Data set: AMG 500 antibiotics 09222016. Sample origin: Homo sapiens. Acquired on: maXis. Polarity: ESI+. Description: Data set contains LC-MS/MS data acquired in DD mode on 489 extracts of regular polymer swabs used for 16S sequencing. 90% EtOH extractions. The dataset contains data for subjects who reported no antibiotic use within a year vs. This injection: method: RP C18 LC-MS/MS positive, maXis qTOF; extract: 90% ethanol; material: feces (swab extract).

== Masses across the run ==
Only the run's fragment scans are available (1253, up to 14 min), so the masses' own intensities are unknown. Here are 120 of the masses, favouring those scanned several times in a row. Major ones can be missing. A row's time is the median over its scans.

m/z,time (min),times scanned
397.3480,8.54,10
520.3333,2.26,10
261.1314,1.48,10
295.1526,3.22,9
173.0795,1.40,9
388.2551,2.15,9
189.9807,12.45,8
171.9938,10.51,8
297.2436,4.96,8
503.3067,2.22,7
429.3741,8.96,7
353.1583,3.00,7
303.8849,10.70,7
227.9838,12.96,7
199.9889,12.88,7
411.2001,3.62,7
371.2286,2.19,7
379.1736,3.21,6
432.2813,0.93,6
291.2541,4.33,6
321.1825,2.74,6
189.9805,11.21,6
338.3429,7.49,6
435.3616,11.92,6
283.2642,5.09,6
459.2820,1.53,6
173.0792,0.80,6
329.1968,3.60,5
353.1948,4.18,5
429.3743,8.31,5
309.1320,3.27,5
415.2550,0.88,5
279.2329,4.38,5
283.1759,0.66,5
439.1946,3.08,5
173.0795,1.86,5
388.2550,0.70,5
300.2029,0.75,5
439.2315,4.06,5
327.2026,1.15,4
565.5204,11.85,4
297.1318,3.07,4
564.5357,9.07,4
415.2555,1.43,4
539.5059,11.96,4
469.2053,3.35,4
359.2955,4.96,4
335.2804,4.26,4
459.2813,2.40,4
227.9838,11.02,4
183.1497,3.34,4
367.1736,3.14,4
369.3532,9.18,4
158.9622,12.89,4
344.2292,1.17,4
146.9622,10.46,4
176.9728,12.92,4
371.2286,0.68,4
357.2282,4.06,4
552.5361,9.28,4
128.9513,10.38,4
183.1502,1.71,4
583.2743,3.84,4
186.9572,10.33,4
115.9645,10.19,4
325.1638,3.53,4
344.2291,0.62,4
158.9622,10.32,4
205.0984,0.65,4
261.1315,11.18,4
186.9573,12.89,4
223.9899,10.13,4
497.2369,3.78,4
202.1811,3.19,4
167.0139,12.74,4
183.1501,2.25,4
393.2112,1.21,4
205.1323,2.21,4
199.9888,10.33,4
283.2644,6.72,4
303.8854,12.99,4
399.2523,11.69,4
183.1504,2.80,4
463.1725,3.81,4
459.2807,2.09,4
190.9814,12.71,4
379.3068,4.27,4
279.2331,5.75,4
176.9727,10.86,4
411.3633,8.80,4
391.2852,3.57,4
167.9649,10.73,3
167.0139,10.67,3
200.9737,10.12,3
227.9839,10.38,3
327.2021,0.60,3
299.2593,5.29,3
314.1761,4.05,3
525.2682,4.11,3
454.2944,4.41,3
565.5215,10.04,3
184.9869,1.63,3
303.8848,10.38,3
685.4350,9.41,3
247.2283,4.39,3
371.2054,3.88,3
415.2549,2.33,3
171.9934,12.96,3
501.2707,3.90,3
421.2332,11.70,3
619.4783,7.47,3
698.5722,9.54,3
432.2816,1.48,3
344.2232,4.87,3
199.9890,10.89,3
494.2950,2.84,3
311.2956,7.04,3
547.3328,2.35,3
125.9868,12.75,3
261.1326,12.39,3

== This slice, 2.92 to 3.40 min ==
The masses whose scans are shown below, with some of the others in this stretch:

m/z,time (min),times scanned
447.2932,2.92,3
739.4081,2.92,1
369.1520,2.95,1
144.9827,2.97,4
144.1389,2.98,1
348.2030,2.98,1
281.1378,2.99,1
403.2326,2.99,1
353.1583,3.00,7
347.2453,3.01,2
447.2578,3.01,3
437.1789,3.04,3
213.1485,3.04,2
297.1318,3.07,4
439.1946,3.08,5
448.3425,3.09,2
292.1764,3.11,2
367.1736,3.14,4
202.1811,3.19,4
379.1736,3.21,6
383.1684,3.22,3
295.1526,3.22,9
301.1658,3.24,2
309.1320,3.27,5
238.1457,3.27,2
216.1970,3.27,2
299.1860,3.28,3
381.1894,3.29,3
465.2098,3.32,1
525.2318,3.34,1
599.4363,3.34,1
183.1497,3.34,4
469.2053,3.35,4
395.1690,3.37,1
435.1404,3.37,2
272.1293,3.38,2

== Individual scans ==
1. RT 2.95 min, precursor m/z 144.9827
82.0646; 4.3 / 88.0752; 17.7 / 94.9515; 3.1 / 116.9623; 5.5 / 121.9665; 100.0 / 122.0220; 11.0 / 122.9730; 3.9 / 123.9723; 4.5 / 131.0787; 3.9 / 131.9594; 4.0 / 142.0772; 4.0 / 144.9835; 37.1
Tentative composition C5H2N2NaS+.

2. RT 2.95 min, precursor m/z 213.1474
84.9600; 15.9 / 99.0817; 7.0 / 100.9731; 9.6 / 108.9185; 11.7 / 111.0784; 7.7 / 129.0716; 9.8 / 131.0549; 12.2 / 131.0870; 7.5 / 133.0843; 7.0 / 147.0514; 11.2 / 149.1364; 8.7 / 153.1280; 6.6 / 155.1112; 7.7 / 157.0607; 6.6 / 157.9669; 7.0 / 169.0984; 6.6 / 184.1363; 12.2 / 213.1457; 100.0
No formula scored well. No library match.

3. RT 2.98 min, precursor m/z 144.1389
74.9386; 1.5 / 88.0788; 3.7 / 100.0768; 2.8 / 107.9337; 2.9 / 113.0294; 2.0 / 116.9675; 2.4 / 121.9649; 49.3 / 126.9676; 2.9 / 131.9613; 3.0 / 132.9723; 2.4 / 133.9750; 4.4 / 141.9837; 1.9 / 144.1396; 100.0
Tentative composition C8H18NO+.

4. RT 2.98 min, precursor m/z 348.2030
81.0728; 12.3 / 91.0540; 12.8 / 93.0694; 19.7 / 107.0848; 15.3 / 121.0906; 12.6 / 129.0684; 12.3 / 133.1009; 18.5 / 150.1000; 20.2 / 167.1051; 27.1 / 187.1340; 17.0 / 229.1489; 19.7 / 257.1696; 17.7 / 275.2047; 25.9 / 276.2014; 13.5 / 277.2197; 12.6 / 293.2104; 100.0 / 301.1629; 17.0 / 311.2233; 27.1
Tentative composition C16H30NO7+. This scan alone may not settle the call. Much of the strong signal is not assigned to this ion.

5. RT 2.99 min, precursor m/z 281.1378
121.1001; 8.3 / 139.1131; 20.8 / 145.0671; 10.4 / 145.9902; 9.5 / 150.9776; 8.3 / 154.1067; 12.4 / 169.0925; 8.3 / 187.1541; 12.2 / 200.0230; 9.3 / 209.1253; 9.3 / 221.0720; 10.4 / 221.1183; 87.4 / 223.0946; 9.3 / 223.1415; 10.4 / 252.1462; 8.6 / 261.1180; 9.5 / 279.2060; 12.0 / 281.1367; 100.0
Low-mass fragments fit 139.1131 C9H15O+. No formula scored well. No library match.

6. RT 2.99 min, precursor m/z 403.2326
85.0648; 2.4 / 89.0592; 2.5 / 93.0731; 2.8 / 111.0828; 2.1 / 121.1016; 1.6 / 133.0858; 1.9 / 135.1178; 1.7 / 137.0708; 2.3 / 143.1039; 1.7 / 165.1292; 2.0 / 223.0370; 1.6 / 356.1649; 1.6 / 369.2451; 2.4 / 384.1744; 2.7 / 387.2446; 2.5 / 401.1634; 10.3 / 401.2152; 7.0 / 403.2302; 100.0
Mass differences fit H2S to 369.2451. Tentative composition C24H35O3S+. This scan alone may not settle the call.

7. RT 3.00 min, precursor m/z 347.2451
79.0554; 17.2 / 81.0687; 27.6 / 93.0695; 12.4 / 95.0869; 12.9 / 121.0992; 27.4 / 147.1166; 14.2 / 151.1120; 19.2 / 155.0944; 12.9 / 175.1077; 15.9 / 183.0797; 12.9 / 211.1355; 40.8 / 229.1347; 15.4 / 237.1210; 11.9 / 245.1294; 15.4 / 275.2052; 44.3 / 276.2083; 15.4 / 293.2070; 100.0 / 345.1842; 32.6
Tentative composition C18H35O6+. This scan alone may not settle the call. Much of the strong signal is not assigned to this ion.

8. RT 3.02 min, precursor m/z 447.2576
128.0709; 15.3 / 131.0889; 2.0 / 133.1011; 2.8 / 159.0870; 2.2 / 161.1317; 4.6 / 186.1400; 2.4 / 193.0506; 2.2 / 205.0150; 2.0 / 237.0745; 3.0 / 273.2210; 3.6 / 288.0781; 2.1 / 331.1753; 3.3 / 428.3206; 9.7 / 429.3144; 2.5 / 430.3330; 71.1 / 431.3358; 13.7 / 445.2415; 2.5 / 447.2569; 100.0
Tentative composition C20H40NaO9+. Another ion of the same compound would help confirm this. Much of the strong signal is not assigned to this ion.

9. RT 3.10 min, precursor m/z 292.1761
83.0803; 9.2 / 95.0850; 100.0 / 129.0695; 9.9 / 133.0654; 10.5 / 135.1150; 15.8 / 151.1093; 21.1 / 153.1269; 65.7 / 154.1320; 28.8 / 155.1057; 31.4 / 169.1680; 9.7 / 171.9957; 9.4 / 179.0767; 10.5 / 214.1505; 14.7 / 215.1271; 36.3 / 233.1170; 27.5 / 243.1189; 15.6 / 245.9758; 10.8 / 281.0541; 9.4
C13H26NO6+; most likely C13H22O6 as [M+NH4]+. No structure assigned. Another ion of the same compound would help confirm this. (p = 0.89)

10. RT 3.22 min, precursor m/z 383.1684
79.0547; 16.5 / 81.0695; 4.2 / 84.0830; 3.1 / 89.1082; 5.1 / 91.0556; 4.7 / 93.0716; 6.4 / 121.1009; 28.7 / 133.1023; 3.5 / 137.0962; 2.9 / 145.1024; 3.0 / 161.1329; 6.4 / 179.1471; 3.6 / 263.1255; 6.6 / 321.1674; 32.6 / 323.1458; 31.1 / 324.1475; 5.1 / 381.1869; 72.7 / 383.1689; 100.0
Mass differences fit C2H4O2 to 323.1458. Peaks explained: 323.1458 C15H24NaO6+, 321.1674 C16H26NaO5+, 121.1009 C9H13+. C17H28NaO8+; most likely C17H28O8 as [M+Na]+. No structure assigned. (p = 0.95). Class: Carboxylic acids and derivatives.
Chance of each structure for C17H28O8 [M+Na]+: 4,6,8-triacetyloxynonan-2-yl acetate, CC(=O)OC(C)CC(CC(CC(C)OC(C)=O)OC(C)=O)OC(C)=O 0.25; [5-acetyloxy-3,3-bis(2-acetyloxyethyl)pentyl] acetate, CC(=O)OCCC(CCOC(C)=O)(CCOC(C)=O)CCOC(C)=O 0.23; [(2R,3R,4R,5S)-3,4,5-triacetyloxynonan-2-yl] acetate, CCCCC(OC(C)=O)C(OC(C)=O)C(OC(C)=O)C(C)OC(C)=O 0.08; other 0.44

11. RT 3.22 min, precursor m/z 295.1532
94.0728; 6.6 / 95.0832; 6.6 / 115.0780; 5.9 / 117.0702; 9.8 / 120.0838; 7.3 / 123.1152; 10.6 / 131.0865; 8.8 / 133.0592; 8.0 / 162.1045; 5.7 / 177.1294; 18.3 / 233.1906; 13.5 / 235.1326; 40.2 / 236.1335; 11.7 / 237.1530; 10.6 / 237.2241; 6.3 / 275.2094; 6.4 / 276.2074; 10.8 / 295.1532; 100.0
Mass differences fit C2H4O2 to 235.1326. Tentative composition C14H24NaO5+. This scan alone may not settle the call.

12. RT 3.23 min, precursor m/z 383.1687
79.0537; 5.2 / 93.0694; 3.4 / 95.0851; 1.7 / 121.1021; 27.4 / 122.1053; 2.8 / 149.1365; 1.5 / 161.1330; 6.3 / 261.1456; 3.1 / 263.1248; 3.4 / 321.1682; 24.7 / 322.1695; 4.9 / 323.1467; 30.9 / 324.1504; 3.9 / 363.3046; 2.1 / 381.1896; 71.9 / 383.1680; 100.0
Mass differences fit C2H4O2 to 323.1467. Fragment formulas: 323.1467 C15H24NaO6+, 321.1682 C16H26NaO5+, 161.1330 C12H17+, 121.1021 C9H13+. C17H28NaO8+; most likely C17H28O8 as [M+Na]+. No structure assigned. (p = 0.98).
Chance of each structure for C17H28O8 [M+Na]+: 4,6,8-triacetyloxynonan-2-yl acetate, CC(=O)OC(C)CC(CC(CC(C)OC(C)=O)OC(C)=O)OC(C)=O 0.25; [5-acetyloxy-3,3-bis(2-acetyloxyethyl)pentyl] acetate, CC(=O)OCCC(CCOC(C)=O)(CCOC(C)=O)CCOC(C)=O 0.23; [(2R,3R,4R,5S)-3,4,5-triacetyloxynonan-2-yl] acetate, CCCCC(OC(C)=O)C(OC(C)=O)C(OC(C)=O)C(C)OC(C)=O 0.08; other 0.44

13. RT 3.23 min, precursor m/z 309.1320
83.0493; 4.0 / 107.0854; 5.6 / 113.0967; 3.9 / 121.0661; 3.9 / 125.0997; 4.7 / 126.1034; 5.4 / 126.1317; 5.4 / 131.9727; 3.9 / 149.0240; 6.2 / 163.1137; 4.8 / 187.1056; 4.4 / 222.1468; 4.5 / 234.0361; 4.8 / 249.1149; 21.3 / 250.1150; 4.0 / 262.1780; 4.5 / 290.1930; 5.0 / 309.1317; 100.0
Tentative composition C14H22NaO6+. This scan alone may not settle the call.

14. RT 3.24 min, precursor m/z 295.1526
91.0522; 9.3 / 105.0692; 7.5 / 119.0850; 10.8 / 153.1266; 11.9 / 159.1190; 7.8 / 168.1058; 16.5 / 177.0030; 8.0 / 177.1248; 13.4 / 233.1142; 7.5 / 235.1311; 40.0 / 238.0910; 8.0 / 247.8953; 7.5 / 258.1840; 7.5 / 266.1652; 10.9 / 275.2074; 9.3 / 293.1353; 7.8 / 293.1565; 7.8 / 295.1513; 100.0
Mass differences fit C2H4O2 to 235.1311. Tentative composition C14H24NaO5+.

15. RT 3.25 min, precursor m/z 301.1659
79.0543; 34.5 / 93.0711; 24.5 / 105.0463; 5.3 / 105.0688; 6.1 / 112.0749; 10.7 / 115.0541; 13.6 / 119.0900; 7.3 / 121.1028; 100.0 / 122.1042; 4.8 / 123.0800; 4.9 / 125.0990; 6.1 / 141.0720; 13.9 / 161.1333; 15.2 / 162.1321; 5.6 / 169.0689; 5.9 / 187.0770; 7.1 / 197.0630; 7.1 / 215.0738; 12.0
Mass differences fit C6H12O6 to 121.1028. Tentative composition C15H25O6+. This scan alone may not settle the call. Much of the strong signal is not assigned to this ion.

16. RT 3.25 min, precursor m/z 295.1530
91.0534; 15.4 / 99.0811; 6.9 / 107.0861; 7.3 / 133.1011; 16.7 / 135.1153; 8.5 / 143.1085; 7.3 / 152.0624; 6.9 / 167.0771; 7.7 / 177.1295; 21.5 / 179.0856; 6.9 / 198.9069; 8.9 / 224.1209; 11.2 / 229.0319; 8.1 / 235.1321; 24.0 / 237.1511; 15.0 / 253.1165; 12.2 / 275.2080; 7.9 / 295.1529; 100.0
Mass differences fit C2H4O2 to 235.1321, C6H10O5 to 133.1011. Tentative composition C14H24NaO5+. This scan alone may not settle the call.

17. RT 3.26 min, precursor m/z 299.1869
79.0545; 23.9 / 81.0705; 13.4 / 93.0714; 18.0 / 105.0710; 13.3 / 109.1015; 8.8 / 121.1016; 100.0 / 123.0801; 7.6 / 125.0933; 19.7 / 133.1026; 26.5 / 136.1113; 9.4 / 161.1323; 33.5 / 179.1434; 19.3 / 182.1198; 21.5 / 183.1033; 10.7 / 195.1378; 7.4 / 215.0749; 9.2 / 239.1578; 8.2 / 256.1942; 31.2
[M+H]+ of C16H26O5; best candidate, uncertain: Artemether, COC1OC2OC3(C)CCC4C(C)CCC(C1C)C24OO3. This scan alone may not settle the call. (p = 0.53).
Chance of each structure for C16H26O5 [M+H]+: Artemether, COC1OC2OC3(C)CCC4C(C)CCC(C1C)C24OO3 0.53; COC1OC(OC(C)=O)C23OCCC2C(C)CCC3C1C 0.09; other 0.38

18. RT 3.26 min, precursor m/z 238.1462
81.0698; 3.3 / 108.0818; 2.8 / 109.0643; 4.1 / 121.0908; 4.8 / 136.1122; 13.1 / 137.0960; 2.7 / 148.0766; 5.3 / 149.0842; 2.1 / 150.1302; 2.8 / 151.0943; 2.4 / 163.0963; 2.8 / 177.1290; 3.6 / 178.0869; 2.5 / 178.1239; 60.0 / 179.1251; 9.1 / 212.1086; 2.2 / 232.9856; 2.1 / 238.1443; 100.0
Mass differences fit C2H4O2 to 178.1239. Fragment formulas: 178.1239 C11H16NO+, 148.0766 C9H10NO+, 136.1122 C9H14N+. C13H20NO3+; most likely C13H19NO3 as [M+H]+. No structure assigned. (p = 0.80)

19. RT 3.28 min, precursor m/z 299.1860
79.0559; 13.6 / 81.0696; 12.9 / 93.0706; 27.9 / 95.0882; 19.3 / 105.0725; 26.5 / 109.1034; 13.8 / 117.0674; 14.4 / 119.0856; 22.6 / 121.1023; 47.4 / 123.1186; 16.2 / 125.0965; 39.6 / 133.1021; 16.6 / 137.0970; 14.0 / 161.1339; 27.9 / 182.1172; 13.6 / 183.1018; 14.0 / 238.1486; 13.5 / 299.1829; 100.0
Ranked ion formulas (unconfirmed): C16H27O5+, score 0.50. The first would be C16H26O5 as [M+H]+. Assuming C16H27O5+: assigned ions: 125.0965 C8H13O+, 121.1023 C9H13+. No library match.

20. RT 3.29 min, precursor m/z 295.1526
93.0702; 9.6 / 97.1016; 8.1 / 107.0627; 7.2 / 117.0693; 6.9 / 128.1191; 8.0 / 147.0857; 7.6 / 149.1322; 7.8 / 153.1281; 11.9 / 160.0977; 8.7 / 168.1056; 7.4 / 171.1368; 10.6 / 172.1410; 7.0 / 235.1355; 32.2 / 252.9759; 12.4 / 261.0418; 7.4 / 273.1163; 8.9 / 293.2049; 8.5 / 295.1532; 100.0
Tentative composition C14H24NaO5+. This scan alone may not settle the call.

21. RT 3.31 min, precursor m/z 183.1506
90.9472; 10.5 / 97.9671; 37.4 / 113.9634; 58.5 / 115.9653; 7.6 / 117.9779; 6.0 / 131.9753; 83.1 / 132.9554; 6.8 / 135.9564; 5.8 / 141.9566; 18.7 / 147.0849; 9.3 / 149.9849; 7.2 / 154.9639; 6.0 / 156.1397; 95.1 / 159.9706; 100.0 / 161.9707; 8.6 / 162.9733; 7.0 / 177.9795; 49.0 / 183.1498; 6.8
Mass differences fit HCN to 156.1397. C10H19N2O+; most likely C10H18N2O as [M+H]+. No structure assigned. Much of the strong signal is not assigned to this ion.

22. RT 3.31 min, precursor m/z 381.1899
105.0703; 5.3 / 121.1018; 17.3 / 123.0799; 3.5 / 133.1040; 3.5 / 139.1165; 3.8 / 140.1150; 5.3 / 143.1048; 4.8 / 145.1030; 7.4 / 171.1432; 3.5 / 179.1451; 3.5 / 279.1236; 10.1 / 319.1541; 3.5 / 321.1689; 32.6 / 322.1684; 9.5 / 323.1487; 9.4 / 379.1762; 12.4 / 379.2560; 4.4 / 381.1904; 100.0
Mass differences fit C2H4O2 to 321.1689. Tentative composition C18H30NaO7+. This scan alone may not settle the call.

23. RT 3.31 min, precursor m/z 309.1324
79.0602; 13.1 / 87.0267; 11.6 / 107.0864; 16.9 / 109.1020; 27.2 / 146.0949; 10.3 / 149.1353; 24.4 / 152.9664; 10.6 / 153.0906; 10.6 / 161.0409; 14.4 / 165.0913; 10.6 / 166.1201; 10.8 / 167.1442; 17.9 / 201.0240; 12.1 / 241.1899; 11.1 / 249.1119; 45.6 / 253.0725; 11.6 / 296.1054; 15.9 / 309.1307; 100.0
Mass differences fit C2H4O2 to 249.1119. Tentative composition C14H22NaO6+. This scan alone may not settle the call.

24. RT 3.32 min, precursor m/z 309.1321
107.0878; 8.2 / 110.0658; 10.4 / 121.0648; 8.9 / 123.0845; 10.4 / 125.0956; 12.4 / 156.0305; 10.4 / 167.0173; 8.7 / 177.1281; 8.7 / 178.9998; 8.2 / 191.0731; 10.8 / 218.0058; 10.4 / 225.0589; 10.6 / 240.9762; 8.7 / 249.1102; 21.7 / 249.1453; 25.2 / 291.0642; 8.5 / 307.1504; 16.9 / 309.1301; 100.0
Mass differences fit C2H4O2 to 249.1102. Tentative composition C14H22NaO6+. This scan alone may not settle the call.

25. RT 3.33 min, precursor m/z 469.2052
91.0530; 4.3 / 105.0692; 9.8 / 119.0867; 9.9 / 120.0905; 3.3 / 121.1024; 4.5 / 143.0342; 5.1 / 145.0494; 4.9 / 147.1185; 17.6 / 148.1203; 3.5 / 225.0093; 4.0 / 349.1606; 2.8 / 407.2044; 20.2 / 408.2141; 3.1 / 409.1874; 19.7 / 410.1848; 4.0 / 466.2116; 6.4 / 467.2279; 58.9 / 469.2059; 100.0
Tentative composition C21H34NaO10+. Another ion of the same compound would help confirm this.

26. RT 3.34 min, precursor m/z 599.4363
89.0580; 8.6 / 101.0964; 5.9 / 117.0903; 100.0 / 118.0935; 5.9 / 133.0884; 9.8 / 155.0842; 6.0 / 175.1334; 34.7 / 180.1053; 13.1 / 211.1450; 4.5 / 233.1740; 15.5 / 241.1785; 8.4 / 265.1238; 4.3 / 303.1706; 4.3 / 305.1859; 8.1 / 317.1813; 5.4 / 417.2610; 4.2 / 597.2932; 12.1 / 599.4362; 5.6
Fragment formulas: 175.1334 C9H19O3+, 117.0903 C6H13O2+. [M+H]+ of C30H62O11; best candidate, uncertain: PPG (10), CC(O)COC(C)COC(C)COC(C)COC(C)COC(C)COC(C)COC(C)COC(C)COC(C)CO. (p = 0.63).
Chance of each structure for C30H62O11 [M+H]+: PPG (10), CC(O)COC(C)COC(C)COC(C)COC(C)COC(C)COC(C)COC(C)COC(C)COC(C)CO 0.63; CC(O)COC(C)COC(C)COC(C)COC(C)COCC(C)OCC(C)OCC(C)OCC(C)OCC(C)O 0.17; other 0.20

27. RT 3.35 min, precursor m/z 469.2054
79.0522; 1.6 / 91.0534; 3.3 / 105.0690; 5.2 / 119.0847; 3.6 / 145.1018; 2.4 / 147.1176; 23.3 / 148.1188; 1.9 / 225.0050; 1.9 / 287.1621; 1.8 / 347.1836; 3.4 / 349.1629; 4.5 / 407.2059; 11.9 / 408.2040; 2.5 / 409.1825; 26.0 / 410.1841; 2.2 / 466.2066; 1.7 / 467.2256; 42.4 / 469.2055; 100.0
Mass differences fit C2H4O2 to 409.1825. Tentative composition C21H34NaO10+. Another ion of the same compound would help confirm this. (p = 0.67)

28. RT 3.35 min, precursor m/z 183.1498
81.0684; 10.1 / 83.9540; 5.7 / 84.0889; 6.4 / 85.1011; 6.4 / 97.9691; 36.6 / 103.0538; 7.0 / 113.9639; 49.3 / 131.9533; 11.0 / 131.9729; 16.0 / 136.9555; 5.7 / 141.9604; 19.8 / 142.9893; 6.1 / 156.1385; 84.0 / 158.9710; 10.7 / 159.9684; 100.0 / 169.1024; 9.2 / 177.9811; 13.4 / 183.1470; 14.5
Mass differences fit HCN to 156.1385. Fragments: 156.1385 C9H18NO+, 85.1011 C6H13+. C10H19N2O+; most likely C10H18N2O as [M+H]+. No structure assigned. Much of the strong signal is not assigned to this ion.

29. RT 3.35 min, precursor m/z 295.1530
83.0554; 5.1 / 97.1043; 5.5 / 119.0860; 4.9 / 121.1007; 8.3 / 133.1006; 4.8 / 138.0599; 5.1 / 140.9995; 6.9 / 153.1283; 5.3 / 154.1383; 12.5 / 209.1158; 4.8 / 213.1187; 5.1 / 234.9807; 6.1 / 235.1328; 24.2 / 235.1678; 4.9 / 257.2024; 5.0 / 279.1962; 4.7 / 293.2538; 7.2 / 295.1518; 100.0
Mass differences fit C2H4O2 to 235.1328, C6H10O5 to 133.1006. Tentative composition C14H24NaO5+. This scan alone may not settle the call.

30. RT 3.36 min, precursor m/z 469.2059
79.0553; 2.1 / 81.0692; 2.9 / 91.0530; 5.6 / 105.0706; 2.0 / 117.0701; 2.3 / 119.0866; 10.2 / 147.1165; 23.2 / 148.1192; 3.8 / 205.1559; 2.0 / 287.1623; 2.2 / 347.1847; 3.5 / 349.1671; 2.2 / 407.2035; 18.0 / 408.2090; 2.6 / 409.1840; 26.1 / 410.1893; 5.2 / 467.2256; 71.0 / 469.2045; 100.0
Mass differences fit C2H4O2 to 409.1840. C21H34NaO10+; most likely C21H34O10 as [M+Na]+. No structure assigned. Another ion of the same compound would help confirm this. (p = 0.78)

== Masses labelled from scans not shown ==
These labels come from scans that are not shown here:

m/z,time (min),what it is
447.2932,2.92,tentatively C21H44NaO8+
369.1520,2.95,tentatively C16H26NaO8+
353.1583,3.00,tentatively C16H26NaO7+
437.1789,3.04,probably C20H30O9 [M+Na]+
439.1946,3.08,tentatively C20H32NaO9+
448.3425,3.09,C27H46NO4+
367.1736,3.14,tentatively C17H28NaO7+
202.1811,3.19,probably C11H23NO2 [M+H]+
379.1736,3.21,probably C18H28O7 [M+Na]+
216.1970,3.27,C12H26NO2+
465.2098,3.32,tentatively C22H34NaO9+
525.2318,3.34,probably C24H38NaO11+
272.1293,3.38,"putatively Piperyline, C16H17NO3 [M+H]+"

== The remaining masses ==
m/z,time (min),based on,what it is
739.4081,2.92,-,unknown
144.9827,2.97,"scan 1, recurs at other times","tentatively C5H2N2NaS+ (perhaps background, or a peak's tail)"
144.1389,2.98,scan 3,tentatively C8H18NO+
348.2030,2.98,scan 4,tentatively C16H30NO7+ (the spectrum may be mixed)
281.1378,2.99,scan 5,unknown
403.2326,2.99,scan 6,tentatively C24H35O3S+
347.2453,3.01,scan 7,tentatively C18H35O6+ (the spectrum may be mixed)
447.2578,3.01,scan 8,tentatively C20H40NaO9+ (the spectrum may be mixed)
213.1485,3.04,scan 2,unknown
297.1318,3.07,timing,probably [M+Na]+ of the molecule that gives 292.1764 (C13H22O6)
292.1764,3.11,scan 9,probably C13H22O6 [M+NH4]+
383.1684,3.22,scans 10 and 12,probably C17H28O8 [M+Na]+
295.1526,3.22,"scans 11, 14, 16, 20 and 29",tentatively C14H24NaO5+
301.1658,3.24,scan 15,tentatively C15H25O6+ (the spectrum may be mixed)
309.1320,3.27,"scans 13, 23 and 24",tentatively C14H22NaO6+
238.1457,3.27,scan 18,probably C13H19NO3 [M+H]+
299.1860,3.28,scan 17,"tentatively Artemether, C16H26O5 [M+H]+"
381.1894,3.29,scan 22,tentatively C18H30NaO7+
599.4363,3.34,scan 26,"tentatively PPG (10), C30H62O11 [M+H]+, usually a lab contaminant"
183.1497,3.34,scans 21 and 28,probably C10H18N2O [M+H]+ (the spectrum may be mixed)
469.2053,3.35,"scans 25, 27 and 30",probably C21H34O10 [M+Na]+
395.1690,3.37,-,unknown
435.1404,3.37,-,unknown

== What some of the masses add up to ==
- At 3.11 min, 2 masses probably come from one molecule, C13H22O6: 292.1764 [M+NH4]+ and 297.1318 [M+Na]+.